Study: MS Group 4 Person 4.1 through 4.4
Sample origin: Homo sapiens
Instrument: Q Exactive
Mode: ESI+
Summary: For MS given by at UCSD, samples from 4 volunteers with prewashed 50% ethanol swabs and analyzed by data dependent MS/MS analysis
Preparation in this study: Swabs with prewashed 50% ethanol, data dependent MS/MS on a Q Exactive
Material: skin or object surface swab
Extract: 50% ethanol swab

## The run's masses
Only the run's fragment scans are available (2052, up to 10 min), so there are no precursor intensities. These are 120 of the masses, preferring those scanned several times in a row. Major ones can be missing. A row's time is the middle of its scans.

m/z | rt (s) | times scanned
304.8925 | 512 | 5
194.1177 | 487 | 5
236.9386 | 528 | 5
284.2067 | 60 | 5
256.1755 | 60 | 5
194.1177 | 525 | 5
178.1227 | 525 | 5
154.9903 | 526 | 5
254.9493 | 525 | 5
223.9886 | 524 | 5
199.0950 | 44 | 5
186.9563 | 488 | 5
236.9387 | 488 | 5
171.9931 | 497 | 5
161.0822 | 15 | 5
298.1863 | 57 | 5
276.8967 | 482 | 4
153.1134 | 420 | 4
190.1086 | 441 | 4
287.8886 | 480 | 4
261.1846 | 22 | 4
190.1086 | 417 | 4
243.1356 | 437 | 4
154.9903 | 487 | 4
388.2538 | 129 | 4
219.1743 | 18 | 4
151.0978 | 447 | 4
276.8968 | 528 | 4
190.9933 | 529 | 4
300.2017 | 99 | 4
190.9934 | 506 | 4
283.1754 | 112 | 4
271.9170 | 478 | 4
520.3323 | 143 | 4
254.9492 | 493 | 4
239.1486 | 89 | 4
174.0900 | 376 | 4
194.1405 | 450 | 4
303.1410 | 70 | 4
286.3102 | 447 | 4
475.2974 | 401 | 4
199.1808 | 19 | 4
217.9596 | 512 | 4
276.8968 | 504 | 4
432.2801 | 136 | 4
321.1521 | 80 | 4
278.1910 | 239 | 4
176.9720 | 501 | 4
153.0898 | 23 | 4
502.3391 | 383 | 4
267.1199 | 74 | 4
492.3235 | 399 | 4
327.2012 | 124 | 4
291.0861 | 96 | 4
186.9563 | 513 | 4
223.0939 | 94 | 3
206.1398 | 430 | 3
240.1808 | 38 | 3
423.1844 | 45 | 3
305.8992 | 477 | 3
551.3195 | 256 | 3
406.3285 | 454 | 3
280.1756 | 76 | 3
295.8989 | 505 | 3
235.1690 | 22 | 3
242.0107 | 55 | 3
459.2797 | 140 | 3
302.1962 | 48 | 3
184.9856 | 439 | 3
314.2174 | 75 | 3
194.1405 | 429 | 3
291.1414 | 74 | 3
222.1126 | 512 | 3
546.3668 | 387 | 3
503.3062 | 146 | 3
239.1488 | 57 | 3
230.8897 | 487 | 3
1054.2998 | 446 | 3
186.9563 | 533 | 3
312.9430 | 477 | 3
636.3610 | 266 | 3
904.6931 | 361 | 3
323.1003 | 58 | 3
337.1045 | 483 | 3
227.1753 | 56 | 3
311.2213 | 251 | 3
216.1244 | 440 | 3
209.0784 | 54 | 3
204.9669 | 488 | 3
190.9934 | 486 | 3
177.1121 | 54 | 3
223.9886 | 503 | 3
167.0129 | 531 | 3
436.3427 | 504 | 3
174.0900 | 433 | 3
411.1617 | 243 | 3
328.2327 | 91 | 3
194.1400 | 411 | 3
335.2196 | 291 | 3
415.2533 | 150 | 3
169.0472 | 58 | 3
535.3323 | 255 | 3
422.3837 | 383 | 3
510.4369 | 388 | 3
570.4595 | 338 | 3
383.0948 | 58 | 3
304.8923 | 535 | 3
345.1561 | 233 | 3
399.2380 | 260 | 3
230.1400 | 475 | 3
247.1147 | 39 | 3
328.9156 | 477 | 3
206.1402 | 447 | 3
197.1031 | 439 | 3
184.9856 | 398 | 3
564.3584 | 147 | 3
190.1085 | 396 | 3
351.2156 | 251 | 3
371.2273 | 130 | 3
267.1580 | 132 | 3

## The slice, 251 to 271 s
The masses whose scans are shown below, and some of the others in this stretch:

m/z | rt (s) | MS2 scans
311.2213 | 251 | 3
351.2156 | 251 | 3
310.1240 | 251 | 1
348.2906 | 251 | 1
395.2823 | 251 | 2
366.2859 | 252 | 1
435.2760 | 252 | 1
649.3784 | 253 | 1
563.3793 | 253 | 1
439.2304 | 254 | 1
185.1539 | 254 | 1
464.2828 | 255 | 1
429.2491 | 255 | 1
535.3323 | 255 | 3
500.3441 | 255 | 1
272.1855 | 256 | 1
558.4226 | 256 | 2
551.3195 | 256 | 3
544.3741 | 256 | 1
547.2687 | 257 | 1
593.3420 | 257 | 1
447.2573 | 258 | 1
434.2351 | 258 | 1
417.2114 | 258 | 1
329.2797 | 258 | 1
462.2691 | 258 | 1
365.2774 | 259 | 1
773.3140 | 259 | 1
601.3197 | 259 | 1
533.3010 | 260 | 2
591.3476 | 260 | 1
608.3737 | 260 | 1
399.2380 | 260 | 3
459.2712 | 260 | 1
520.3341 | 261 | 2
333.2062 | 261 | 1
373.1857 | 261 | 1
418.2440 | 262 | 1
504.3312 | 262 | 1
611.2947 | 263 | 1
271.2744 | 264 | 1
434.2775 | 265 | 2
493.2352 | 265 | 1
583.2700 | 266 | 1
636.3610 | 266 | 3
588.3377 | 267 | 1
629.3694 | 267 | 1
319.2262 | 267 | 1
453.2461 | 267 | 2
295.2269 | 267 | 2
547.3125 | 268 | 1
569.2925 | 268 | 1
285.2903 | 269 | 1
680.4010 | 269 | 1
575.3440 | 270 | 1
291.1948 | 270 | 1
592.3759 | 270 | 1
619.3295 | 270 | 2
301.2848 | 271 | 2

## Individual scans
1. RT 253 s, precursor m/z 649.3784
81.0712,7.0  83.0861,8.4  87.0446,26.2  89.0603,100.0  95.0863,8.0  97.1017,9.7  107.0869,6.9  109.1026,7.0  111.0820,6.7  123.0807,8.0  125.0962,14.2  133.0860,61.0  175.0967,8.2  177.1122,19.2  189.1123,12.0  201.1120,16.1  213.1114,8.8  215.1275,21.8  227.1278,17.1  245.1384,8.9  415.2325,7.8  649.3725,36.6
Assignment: Tentative formulas, best first: C32H57O13+ 0.18. Low-mass fragments fit 97.1017 C7H13+, 95.0863 C7H11+, 89.0603 C4H9O2+, 87.0446 C4H7O2+, 83.0861 C6H11+.

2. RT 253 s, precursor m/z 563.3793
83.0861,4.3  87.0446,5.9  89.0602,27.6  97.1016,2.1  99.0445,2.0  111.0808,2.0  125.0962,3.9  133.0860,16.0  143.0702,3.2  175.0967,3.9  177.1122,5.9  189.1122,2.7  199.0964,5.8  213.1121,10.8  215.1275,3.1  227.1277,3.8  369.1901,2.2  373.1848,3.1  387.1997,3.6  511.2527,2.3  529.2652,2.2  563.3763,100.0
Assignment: Tentative formulas, best first: C29H55O10+ 0.50; C30H51N4O6+ 0.11. If right, neutral C29H54O10, [M+H]+. Assuming C29H55O10+: assigned product ions: 227.1277 C12H19O4+, 215.1275 C11H19O4+, 213.1121 C11H17O4+, 199.0964 C10H15O4+, 189.1122 C9H17O4+, 175.0967 C8H15O4+, 143.0702 C7H11O3+, 125.0962 C8H13O+, 111.0808 C7H11O+, 99.0445 C5H7O2+, 97.1016 C7H13+, 89.0602 C4H9O2+, 87.0446 C4H7O2+, 83.0861 C6H11+.

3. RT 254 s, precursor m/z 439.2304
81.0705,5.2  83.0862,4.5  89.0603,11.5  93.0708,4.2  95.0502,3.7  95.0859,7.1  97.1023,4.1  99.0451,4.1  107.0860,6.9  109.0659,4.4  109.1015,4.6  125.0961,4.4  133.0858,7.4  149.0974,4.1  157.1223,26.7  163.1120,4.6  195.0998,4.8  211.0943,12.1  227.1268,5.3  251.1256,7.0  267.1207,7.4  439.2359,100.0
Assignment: Tentative formulas, best first: C21H36NaO8+ 0.17. Low-mass fragments fit 149.0974 C10H13O+, 109.1015 C8H13+, 109.0659 C7H9O+, 107.0860 C8H11+, 99.0451 C5H7O2+, 97.1023 C7H13+, 95.0859 C7H11+, 95.0502 C6H7O+, 93.0708 C7H9+, 89.0603 C4H9O2+, 83.0862 C6H11+, 81.0705 C6H9+.

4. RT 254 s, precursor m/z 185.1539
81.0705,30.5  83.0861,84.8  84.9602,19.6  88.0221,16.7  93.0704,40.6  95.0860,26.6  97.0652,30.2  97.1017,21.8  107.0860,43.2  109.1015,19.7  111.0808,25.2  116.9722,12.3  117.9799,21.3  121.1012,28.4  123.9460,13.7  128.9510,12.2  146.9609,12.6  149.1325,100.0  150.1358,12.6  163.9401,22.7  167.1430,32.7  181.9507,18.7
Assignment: Likely delta-Undecalactone, CCCCCCC1CCCC(=O)O1 or a close isomer (C11H20O2, [M+H]+). Likely class: Lactones.
Candidates, with the chance of each: delta-Undecalactone, CCCCCCC1CCCC(=O)O1 as [M+H]+: 0.23; 3S-hydroxy-undecanoic acid, CCCCCCCCC(O)CC(=O)O as [M+H-H2O]+: 0.05; gamma-Undecalactone, CCCCCCCC1CCC(=O)O1 as [M+H]+: 0.05; CCCCCCC1(C)CCC(=O)O1 as [M+H]+: 0.04; other: 0.63
Assigned peaks: m/z 167.1430 C11H19O+ loss of H2O; m/z 149.1325 C11H17+ loss of 2 H2O; m/z 121.1012 C9H13+; m/z 111.0808 C7H11O+ loss of C4H10O; m/z 109.1015 C8H13+ loss of C3H8O2; m/z 107.0860 C8H11+; m/z 97.1017 C7H13+ loss of C4H8O2; m/z 97.0652 C6H9O+ loss of C5H12O; m/z 95.0860 C7H11+ loss of C4H10O2; m/z 93.0704 C7H9+; m/z 83.0861 C6H11+; m/z 81.0705 C6H9+

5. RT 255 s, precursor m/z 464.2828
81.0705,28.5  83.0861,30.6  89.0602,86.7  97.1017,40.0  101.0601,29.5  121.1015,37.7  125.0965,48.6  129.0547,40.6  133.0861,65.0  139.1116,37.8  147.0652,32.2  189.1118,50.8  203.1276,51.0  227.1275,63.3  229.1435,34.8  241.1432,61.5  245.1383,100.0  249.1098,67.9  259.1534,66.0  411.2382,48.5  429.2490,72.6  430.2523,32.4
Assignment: Tentative composition C22H42NO9+.
Assigned peaks: m/z 429.2490 C22H37O8+ loss of H2O + NH3; m/z 411.2382 C22H35O7+ loss of 2 H2O + NH3; m/z 259.1534 C13H23O5+; m/z 245.1383 C12H21O5+; m/z 241.1432 C13H21O4+; m/z 229.1435 C12H21O4+; m/z 227.1275 C12H19O4+; m/z 203.1276 C10H19O4+; m/z 189.1118 C9H17O4+; m/z 147.0652 C6H11O4+; m/z 139.1116 C9H15O+; m/z 129.0547 C6H9O3+; m/z 125.0965 C8H13O+; m/z 121.1015 C9H13+; m/z 101.0601 C5H9O2+; m/z 97.1017 C7H13+; m/z 89.0602 C4H9O2+; m/z 83.0861 C6H11+; m/z 81.0705 C6H9+

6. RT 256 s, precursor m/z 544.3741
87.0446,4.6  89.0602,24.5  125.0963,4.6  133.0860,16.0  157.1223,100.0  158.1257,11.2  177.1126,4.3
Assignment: Tentatively CCCCCCC(=O)OCCOCCOCCOCCOCCOCCOCCOCCOCCO (C25H50O11, [M+NH4]+).
Candidates for C25H50O11 [M+NH4]+, with the chance of each: CCCCCCC(=O)OCCOCCOCCOCCOCCOCCOCCOCCOCCO: 0.60; other: 0.40
Assigned peaks: m/z 157.1223 C9H17O2+; m/z 125.0963 C8H13O+; m/z 89.0602 C4H9O2+; m/z 87.0446 C4H7O2+

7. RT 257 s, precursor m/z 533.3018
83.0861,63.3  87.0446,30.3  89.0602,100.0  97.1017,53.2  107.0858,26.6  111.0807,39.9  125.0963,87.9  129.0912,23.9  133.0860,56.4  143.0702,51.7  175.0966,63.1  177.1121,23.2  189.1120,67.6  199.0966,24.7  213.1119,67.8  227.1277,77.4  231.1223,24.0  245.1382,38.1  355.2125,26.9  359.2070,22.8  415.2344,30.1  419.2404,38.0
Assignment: Low-mass fragments fit 107.0858 C8H11+, 97.1017 C7H13+, 89.0602 C4H9O2+, 87.0446 C4H7O2+, 83.0861 C6H11+.

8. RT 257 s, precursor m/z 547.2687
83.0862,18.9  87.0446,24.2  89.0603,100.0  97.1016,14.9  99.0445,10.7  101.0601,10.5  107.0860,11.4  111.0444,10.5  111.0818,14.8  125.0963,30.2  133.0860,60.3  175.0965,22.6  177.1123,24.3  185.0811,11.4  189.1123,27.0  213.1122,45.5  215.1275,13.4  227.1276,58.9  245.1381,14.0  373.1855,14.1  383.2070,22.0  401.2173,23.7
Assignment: Low-mass fragments fit 107.0860 C8H11+, 97.1016 C7H13+, 89.0603 C4H9O2+, 87.0446 C4H7O2+, 83.0862 C6H11+.

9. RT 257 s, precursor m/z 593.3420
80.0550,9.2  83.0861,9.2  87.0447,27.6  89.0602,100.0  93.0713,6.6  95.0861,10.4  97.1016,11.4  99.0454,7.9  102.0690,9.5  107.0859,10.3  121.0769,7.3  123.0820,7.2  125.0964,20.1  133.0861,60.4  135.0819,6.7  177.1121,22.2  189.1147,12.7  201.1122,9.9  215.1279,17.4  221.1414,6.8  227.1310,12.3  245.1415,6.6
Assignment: Low-mass fragments fit 107.0859 C8H11+, 97.1016 C7H13+, 95.0861 C7H11+, 89.0602 C4H9O2+, 87.0447 C4H7O2+, 83.0861 C6H11+.

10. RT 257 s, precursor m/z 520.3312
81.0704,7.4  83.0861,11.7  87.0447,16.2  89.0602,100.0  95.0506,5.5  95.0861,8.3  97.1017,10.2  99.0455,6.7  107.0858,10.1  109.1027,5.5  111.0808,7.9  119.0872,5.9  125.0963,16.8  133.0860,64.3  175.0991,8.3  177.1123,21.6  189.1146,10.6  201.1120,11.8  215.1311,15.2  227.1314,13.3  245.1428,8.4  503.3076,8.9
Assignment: Likely undecaethylene glycol, OCCOCCOCCOCCOCCOCCOCCOCCOCCOCCOCCO (C22H46O12, [M+NH4]+). Likely class: Organooxygen compounds.
Candidates for C22H46O12 [M+NH4]+, with the chance of each: undecaethylene glycol, OCCOCCOCCOCCOCCOCCOCCOCCOCCOCCOCCO: 0.76; other: 0.24
Assigned peaks: m/z 503.3076 C22H47O12+ loss of NH3; m/z 227.1314 C15H17NO+•; m/z 215.1311 C14H17NO+•; m/z 201.1120 C10H17O4+; m/z 189.1146 C12H15NO+•; m/z 125.0963 C8H13O+; m/z 111.0808 C7H11O+; m/z 107.0858 C8H11+; m/z 97.1017 C7H13+; m/z 95.0861 C7H11+; m/z 89.0602 C4H9O2+ (piece *CCOCCO); m/z 87.0447 C4H7O2+; m/z 83.0861 C6H11+; m/z 81.0704 C6H9+

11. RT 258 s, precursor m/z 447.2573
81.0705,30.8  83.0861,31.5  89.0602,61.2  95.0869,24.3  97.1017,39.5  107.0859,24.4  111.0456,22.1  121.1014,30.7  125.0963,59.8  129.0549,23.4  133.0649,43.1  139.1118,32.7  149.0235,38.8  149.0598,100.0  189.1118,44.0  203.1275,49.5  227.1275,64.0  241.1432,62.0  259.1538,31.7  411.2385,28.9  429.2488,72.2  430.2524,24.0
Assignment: Tentative composition C22H39O9+.
Assigned peaks: m/z 429.2488 C22H37O8+ loss of H2O; m/z 411.2385 C22H35O7+ loss of 2 H2O; m/z 259.1538 C13H23O5+; m/z 241.1432 C13H21O4+; m/z 227.1275 C12H19O4+; m/z 203.1275 C10H19O4+; m/z 189.1118 C9H17O4+; m/z 149.0598 C9H9O2+; m/z 149.0235 C8H5O3+; m/z 139.1118 C9H15O+; m/z 133.0649 C9H9O+; m/z 129.0549 C6H9O3+; m/z 125.0963 C8H13O+; m/z 121.1014 C9H13+; m/z 107.0859 C8H11+; m/z 97.1017 C7H13+; m/z 89.0602 C4H9O2+; m/z 83.0861 C6H11+; m/z 81.0705 C6H9+

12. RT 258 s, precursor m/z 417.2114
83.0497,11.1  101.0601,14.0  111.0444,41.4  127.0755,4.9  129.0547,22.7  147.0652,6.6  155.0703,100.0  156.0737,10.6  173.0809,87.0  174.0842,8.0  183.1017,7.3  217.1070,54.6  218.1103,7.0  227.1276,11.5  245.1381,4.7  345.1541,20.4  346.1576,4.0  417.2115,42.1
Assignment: Likely formula C20H32O9 ([M+H]+, ion C20H33O9+).
Candidates for C20H32O9 [M+H]+, with the chance of each: O=C1CCCCC(=O)OCCOCCOC(=O)CCCCC(=O)OCCCCO1 (in silico): 0.12; CC1CCOC(=O)CCCCC(=O)OCCOCCOC(=O)CCCCC(=O)O1 (in silico): 0.03; other: 0.85
Assigned peaks: m/z 417.2115 C20H33O9+ (precursor); m/z 345.1541 C16H25O8+ loss of C4H8O; m/z 245.1381 C12H21O5+; m/z 227.1276 C12H19O4+; m/z 217.1070 C10H17O5+; m/z 183.1017 C10H15O3+; m/z 173.0809 C8H13O4+; m/z 155.0703 C8H11O3+; m/z 147.0652 C6H11O4+; m/z 129.0547 C6H9O3+; m/z 127.0755 C7H11O2+; m/z 111.0444 C6H7O2+; m/z 101.0601 C5H9O2+; m/z 83.0497 C5H7O+

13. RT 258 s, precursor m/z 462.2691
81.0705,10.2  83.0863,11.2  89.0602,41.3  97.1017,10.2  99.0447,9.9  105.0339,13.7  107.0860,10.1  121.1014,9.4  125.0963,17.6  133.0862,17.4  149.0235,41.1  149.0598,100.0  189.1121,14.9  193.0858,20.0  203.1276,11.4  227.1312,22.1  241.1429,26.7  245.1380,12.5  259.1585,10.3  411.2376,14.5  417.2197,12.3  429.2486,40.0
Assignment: Low-mass fragments fit 121.1014 C9H13+, 107.0860 C8H11+, 99.0447 C5H7O2+, 97.1017 C7H13+, 89.0602 C4H9O2+, 83.0863 C6H11+, 81.0705 C6H9+.

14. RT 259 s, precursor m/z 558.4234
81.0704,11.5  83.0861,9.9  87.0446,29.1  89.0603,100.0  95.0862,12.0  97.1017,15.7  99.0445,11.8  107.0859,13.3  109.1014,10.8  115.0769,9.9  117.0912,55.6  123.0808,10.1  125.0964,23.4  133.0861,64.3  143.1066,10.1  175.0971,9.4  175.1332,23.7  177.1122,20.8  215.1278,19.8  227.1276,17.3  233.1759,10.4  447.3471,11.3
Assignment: Likely PPG (9), CC(O)COC(C)COC(C)COC(C)COC(C)COC(C)COC(C)COC(C)COC(C)CO (C27H56O10, [M+NH4]+). This scan alone may not settle the call.
Candidates for C27H56O10 [M+NH4]+, with the chance of each: PPG (9), CC(O)COC(C)COC(C)COC(C)COC(C)COC(C)COC(C)COC(C)COC(C)CO: 0.74; other: 0.26
Assigned peaks: m/z 233.1759 C12H25O4+; m/z 227.1276 C12H19O4+; m/z 215.1278 C11H19O4+; m/z 175.1332 C9H19O3+; m/z 175.0971 C8H15O4+; m/z 143.1066 C8H15O2+; m/z 125.0964 C8H13O+; m/z 123.0808 C8H11O+; m/z 117.0912 C6H13O2+; m/z 109.1014 C8H13+; m/z 107.0859 C8H11+; m/z 99.0445 C5H7O2+; m/z 97.1017 C7H13+; m/z 95.0862 C7H11+; m/z 89.0603 C4H9O2+ (piece *COC(C)CO); m/z 87.0446 C4H7O2+; m/z 83.0861 C6H11+; m/z 81.0704 C6H9+

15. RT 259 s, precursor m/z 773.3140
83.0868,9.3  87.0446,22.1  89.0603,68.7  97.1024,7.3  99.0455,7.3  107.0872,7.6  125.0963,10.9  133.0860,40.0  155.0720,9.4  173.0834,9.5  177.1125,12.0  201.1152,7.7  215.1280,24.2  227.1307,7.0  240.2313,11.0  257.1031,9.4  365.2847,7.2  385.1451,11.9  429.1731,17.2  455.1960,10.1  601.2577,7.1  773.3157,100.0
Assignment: Low-mass fragments fit 89.0603 C4H9O2+, 87.0446 C4H7O2+.

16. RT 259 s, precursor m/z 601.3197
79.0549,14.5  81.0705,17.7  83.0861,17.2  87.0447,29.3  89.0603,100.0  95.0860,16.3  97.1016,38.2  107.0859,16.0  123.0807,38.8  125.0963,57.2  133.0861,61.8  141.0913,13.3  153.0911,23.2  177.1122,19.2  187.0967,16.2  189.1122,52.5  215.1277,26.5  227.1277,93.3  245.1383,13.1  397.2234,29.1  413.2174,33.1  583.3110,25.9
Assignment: Tentative formulas, best first: C30H49O12+ 0.47; C28H50NaO12+ 0.13; C34H49O7S+ 0.08. Losses from the precursor: H2O to 583.3110. Low-mass fragments fit 107.0859 C8H11+, 97.1016 C7H13+, 95.0860 C7H11+, 89.0603 C4H9O2+, 87.0447 C4H7O2+, 83.0861 C6H11+, 81.0705 C6H9+, 79.0549 C6H7+.

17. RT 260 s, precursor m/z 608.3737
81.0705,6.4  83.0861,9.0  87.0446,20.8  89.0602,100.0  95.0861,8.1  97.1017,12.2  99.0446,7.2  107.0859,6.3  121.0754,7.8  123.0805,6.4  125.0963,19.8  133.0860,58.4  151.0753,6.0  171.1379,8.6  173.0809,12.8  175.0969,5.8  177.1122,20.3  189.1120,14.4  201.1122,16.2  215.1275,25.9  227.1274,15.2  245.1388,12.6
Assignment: Low-mass fragments fit 107.0859 C8H11+, 99.0446 C5H7O2+, 97.1017 C7H13+, 95.0861 C7H11+, 89.0602 C4H9O2+, 87.0446 C4H7O2+, 83.0861 C6H11+, 81.0705 C6H9+.

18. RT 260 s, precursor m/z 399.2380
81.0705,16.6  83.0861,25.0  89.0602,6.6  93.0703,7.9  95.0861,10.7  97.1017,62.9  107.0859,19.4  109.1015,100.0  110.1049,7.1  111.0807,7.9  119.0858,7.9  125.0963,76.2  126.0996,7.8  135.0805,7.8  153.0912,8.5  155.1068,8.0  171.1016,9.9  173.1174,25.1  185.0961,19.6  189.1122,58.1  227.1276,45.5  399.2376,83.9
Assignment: Likely formula C21H34O7 ([M+H]+, ion C21H35O7+).
Assigned peaks: m/z 399.2376 C21H35O7+ (precursor); m/z 227.1276 C12H19O4+; m/z 189.1122 C9H17O4+; m/z 185.0961 C13H13O+; m/z 173.1174 C9H17O3+; m/z 171.1016 C9H15O3+; m/z 155.1068 C9H15O2+; m/z 153.0912 C9H13O2+; m/z 135.0805 C9H11O+; m/z 125.0963 C8H13O+; m/z 119.0858 C9H11+; m/z 111.0807 C7H11O+; m/z 109.1015 C8H13+; m/z 107.0859 C8H11+; m/z 97.1017 C7H13+; m/z 95.0861 C7H11+; m/z 93.0703 C7H9+; m/z 89.0602 C4H9O2+; m/z 83.0861 C6H11+; m/z 81.0705 C6H9+

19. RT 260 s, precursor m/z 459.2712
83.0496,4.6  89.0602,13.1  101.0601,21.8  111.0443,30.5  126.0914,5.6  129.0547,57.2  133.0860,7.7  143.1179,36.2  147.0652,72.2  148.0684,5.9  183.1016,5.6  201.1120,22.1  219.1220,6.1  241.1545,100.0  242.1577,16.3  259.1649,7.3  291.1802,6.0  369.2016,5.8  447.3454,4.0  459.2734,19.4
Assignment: Tentative formulas, best first: C22H39N2O8+ 0.12. Low-mass fragments fit 89.0602 C4H9O2+.

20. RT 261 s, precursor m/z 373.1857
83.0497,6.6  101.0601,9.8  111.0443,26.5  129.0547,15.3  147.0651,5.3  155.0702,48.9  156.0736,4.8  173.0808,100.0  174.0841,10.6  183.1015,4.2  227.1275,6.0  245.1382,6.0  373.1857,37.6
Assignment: Likely formula C18H28O8 ([M+H]+, ion C18H29O8+).
Candidates for C18H28O8 [M+H]+, with the chance of each: O=C1CCCCC(=O)OCCOC(=O)CCCCC(=O)OCCCCO1 (in silico): 0.12; O=C1CCCCC(=O)OCCCCOC(=O)CCC(=O)OCCCCO1 (in silico): 0.03; other: 0.85
Assigned peaks: m/z 373.1857 C18H29O8+ (precursor); m/z 245.1382 C12H21O5+; m/z 227.1275 C12H19O4+; m/z 183.1015 C10H15O3+; m/z 173.0808 C8H13O4+; m/z 155.0702 C8H11O3+; m/z 147.0651 C6H11O4+; m/z 129.0547 C6H9O3+; m/z 111.0443 C6H7O2+; m/z 101.0601 C5H9O2+; m/z 83.0497 C5H7O+

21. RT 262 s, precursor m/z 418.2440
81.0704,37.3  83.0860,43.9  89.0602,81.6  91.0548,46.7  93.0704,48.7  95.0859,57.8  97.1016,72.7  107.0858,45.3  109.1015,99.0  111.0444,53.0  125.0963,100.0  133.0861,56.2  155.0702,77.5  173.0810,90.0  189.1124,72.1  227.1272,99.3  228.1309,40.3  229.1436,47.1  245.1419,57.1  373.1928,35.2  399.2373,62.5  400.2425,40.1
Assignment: Tentative formulas, best first: C20H36NO8+ 0.42. Low-mass fragments fit 109.1015 C8H13+, 107.0858 C8H11+, 97.1016 C7H13+, 95.0859 C7H11+, 93.0704 C7H9+, 91.0548 C7H7+, 89.0602 C4H9O2+, 83.0860 C6H11+, 81.0704 C6H9+.

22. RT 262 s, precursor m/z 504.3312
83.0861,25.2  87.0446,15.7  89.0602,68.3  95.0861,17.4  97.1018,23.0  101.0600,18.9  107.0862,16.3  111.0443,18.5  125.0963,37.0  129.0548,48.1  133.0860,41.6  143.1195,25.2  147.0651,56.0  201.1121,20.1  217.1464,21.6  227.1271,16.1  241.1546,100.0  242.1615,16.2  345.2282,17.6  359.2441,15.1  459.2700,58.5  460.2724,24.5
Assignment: Tentative composition C29H46NO6+. This spectrum alone may not be enough to confirm it.
Assigned peaks: m/z 359.2441 C19H35O6+; m/z 345.2282 C18H33O6+; m/z 227.1271 C12H19O4+; m/z 217.1464 C14H19NO+•; m/z 201.1121 C10H17O4+; m/z 147.0651 C6H11O4+; m/z 129.0548 C6H9O3+; m/z 125.0963 C8H13O+; m/z 111.0443 C6H7O2+; m/z 107.0862 C8H11+; m/z 101.0600 C5H9O2+; m/z 97.1018 C7H13+; m/z 95.0861 C7H11+; m/z 87.0446 C4H7O2+; m/z 83.0861 C6H11+

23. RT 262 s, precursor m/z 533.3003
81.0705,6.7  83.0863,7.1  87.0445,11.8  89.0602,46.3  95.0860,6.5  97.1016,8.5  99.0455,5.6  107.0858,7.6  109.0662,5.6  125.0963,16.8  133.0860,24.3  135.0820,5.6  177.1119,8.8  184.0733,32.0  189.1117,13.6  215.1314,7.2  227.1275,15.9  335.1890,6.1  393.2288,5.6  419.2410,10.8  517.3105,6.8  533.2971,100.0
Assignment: Low-mass fragments fit 107.0858 C8H11+, 97.1016 C7H13+, 95.0860 C7H11+, 89.0602 C4H9O2+, 87.0445 C4H7O2+, 83.0863 C6H11+, 81.0705 C6H9+.

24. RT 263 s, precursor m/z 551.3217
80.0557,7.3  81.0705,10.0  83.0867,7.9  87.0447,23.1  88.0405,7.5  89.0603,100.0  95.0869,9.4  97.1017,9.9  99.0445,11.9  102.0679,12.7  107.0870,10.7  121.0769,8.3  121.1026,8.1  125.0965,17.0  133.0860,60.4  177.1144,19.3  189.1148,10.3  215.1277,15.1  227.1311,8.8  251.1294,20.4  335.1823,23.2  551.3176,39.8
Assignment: Low-mass fragments fit 97.1017 C7H13+, 89.0603 C4H9O2+, 88.0405 C3H6NO2+, 87.0447 C4H7O2+, 83.0867 C6H11+, 81.0705 C6H9+.

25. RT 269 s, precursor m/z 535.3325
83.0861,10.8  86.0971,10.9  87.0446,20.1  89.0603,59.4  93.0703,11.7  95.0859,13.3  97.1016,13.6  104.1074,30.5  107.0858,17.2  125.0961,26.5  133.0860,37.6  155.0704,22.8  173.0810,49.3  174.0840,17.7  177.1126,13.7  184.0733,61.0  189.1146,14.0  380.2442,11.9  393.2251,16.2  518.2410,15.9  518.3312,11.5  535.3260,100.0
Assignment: Low-mass fragments fit 107.0858 C8H11+, 104.1074 C5H14NO+, 97.1016 C7H13+, 95.0859 C7H11+, 93.0703 C7H9+, 89.0603 C4H9O2+, 87.0446 C4H7O2+, 86.0971 C5H12N+, 83.0861 C6H11+.

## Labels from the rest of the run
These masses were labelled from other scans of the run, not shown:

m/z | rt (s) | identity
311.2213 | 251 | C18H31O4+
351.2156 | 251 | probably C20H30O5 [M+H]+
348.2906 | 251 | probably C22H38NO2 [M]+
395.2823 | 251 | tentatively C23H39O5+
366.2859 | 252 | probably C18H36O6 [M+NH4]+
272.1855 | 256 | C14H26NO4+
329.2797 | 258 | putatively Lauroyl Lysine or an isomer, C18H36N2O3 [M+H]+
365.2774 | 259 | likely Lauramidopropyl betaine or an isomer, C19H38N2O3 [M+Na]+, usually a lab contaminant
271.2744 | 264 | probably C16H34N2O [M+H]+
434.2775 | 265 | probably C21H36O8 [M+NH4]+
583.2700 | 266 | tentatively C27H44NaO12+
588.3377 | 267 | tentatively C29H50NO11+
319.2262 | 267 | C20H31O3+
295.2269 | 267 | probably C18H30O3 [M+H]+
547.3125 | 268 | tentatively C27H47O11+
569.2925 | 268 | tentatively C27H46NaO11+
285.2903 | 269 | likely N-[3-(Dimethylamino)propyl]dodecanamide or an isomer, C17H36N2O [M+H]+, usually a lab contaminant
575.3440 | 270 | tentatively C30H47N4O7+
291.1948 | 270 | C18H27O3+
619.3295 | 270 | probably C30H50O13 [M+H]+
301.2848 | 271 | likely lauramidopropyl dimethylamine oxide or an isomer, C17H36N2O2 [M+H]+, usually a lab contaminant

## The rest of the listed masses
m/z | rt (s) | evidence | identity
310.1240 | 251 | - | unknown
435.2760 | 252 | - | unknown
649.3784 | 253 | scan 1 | unknown
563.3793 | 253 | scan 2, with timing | probably [M+Na]+ of the molecule that gives 558.4226 (likely PPG (9)), usually a lab contaminant
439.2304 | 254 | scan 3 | unknown
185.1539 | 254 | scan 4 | likely delta-Undecalactone or an isomer, C11H20O2 [M+H]+
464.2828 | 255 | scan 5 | tentatively C22H42NO9+
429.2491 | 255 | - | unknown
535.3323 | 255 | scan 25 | unknown
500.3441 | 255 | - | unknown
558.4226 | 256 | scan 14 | likely PPG (9), C27H56O10 [M+NH4]+, usually a lab contaminant
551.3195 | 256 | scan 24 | unknown
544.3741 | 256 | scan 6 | tentatively CCCCCCC(=O)OCCOCCOCCOCCOCCOCCOCCOCCOCCO, C25H50O11 [M+NH4]+, usually a lab contaminant
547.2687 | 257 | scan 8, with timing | probably [M+2Na-H]+ of the molecule that gives 520.3341 (likely undecaethylene glycol), usually a lab contaminant
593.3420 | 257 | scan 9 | unknown
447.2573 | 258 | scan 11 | tentatively C22H39O9+
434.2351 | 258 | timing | probably [M+NH4]+ of the molecule that gives 417.2114 (C20H32O9)
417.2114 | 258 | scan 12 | probably C20H32O9 [M+H]+
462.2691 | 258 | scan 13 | unknown
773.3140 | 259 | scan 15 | unknown
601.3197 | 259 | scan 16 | unknown
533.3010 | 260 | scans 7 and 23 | unknown
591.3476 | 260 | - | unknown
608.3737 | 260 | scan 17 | unknown
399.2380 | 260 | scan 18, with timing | probably [M+H-H2O]+ of the molecule that gives 434.2775 (C21H36O8)
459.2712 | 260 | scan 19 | unknown
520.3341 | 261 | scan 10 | likely undecaethylene glycol, C22H46O12 [M+NH4]+, usually a lab contaminant
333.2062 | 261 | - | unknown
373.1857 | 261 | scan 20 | probably C18H28O8 [M+H]+
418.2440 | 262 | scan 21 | unknown
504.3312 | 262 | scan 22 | tentatively C29H46NO6+
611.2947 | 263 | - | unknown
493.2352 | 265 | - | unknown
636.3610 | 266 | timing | probably [M+NH4]+ of the molecule that gives 619.3295 (C30H50O13)
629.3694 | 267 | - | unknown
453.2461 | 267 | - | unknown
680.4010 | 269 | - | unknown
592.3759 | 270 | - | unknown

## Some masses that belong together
- At 256 s, 2 masses probably come from one molecule, likely PPG (9) (C27H56O10), usually a lab contaminant: 558.4226 [M+NH4]+ and 563.3793 [M+Na]+.
- At 258 s, 2 masses probably come from one molecule, C20H32O9: 417.2114 [M+H]+ and 434.2351 [M+NH4]+.
- At 261 s, 2 masses probably come from one molecule, likely undecaethylene glycol (C22H46O12), usually a lab contaminant: 520.3341 [M+NH4]+ and 547.2687 [M+2Na-H]+.
- At 265 s, 2 masses probably come from one molecule, C21H36O8: 434.2775 [M+NH4]+ and 399.2380 [M+H-H2O]+.
- At 270 s, 2 masses probably come from one molecule, C30H50O13: 619.3295 [M+H]+ and 636.3610 [M+NH4]+.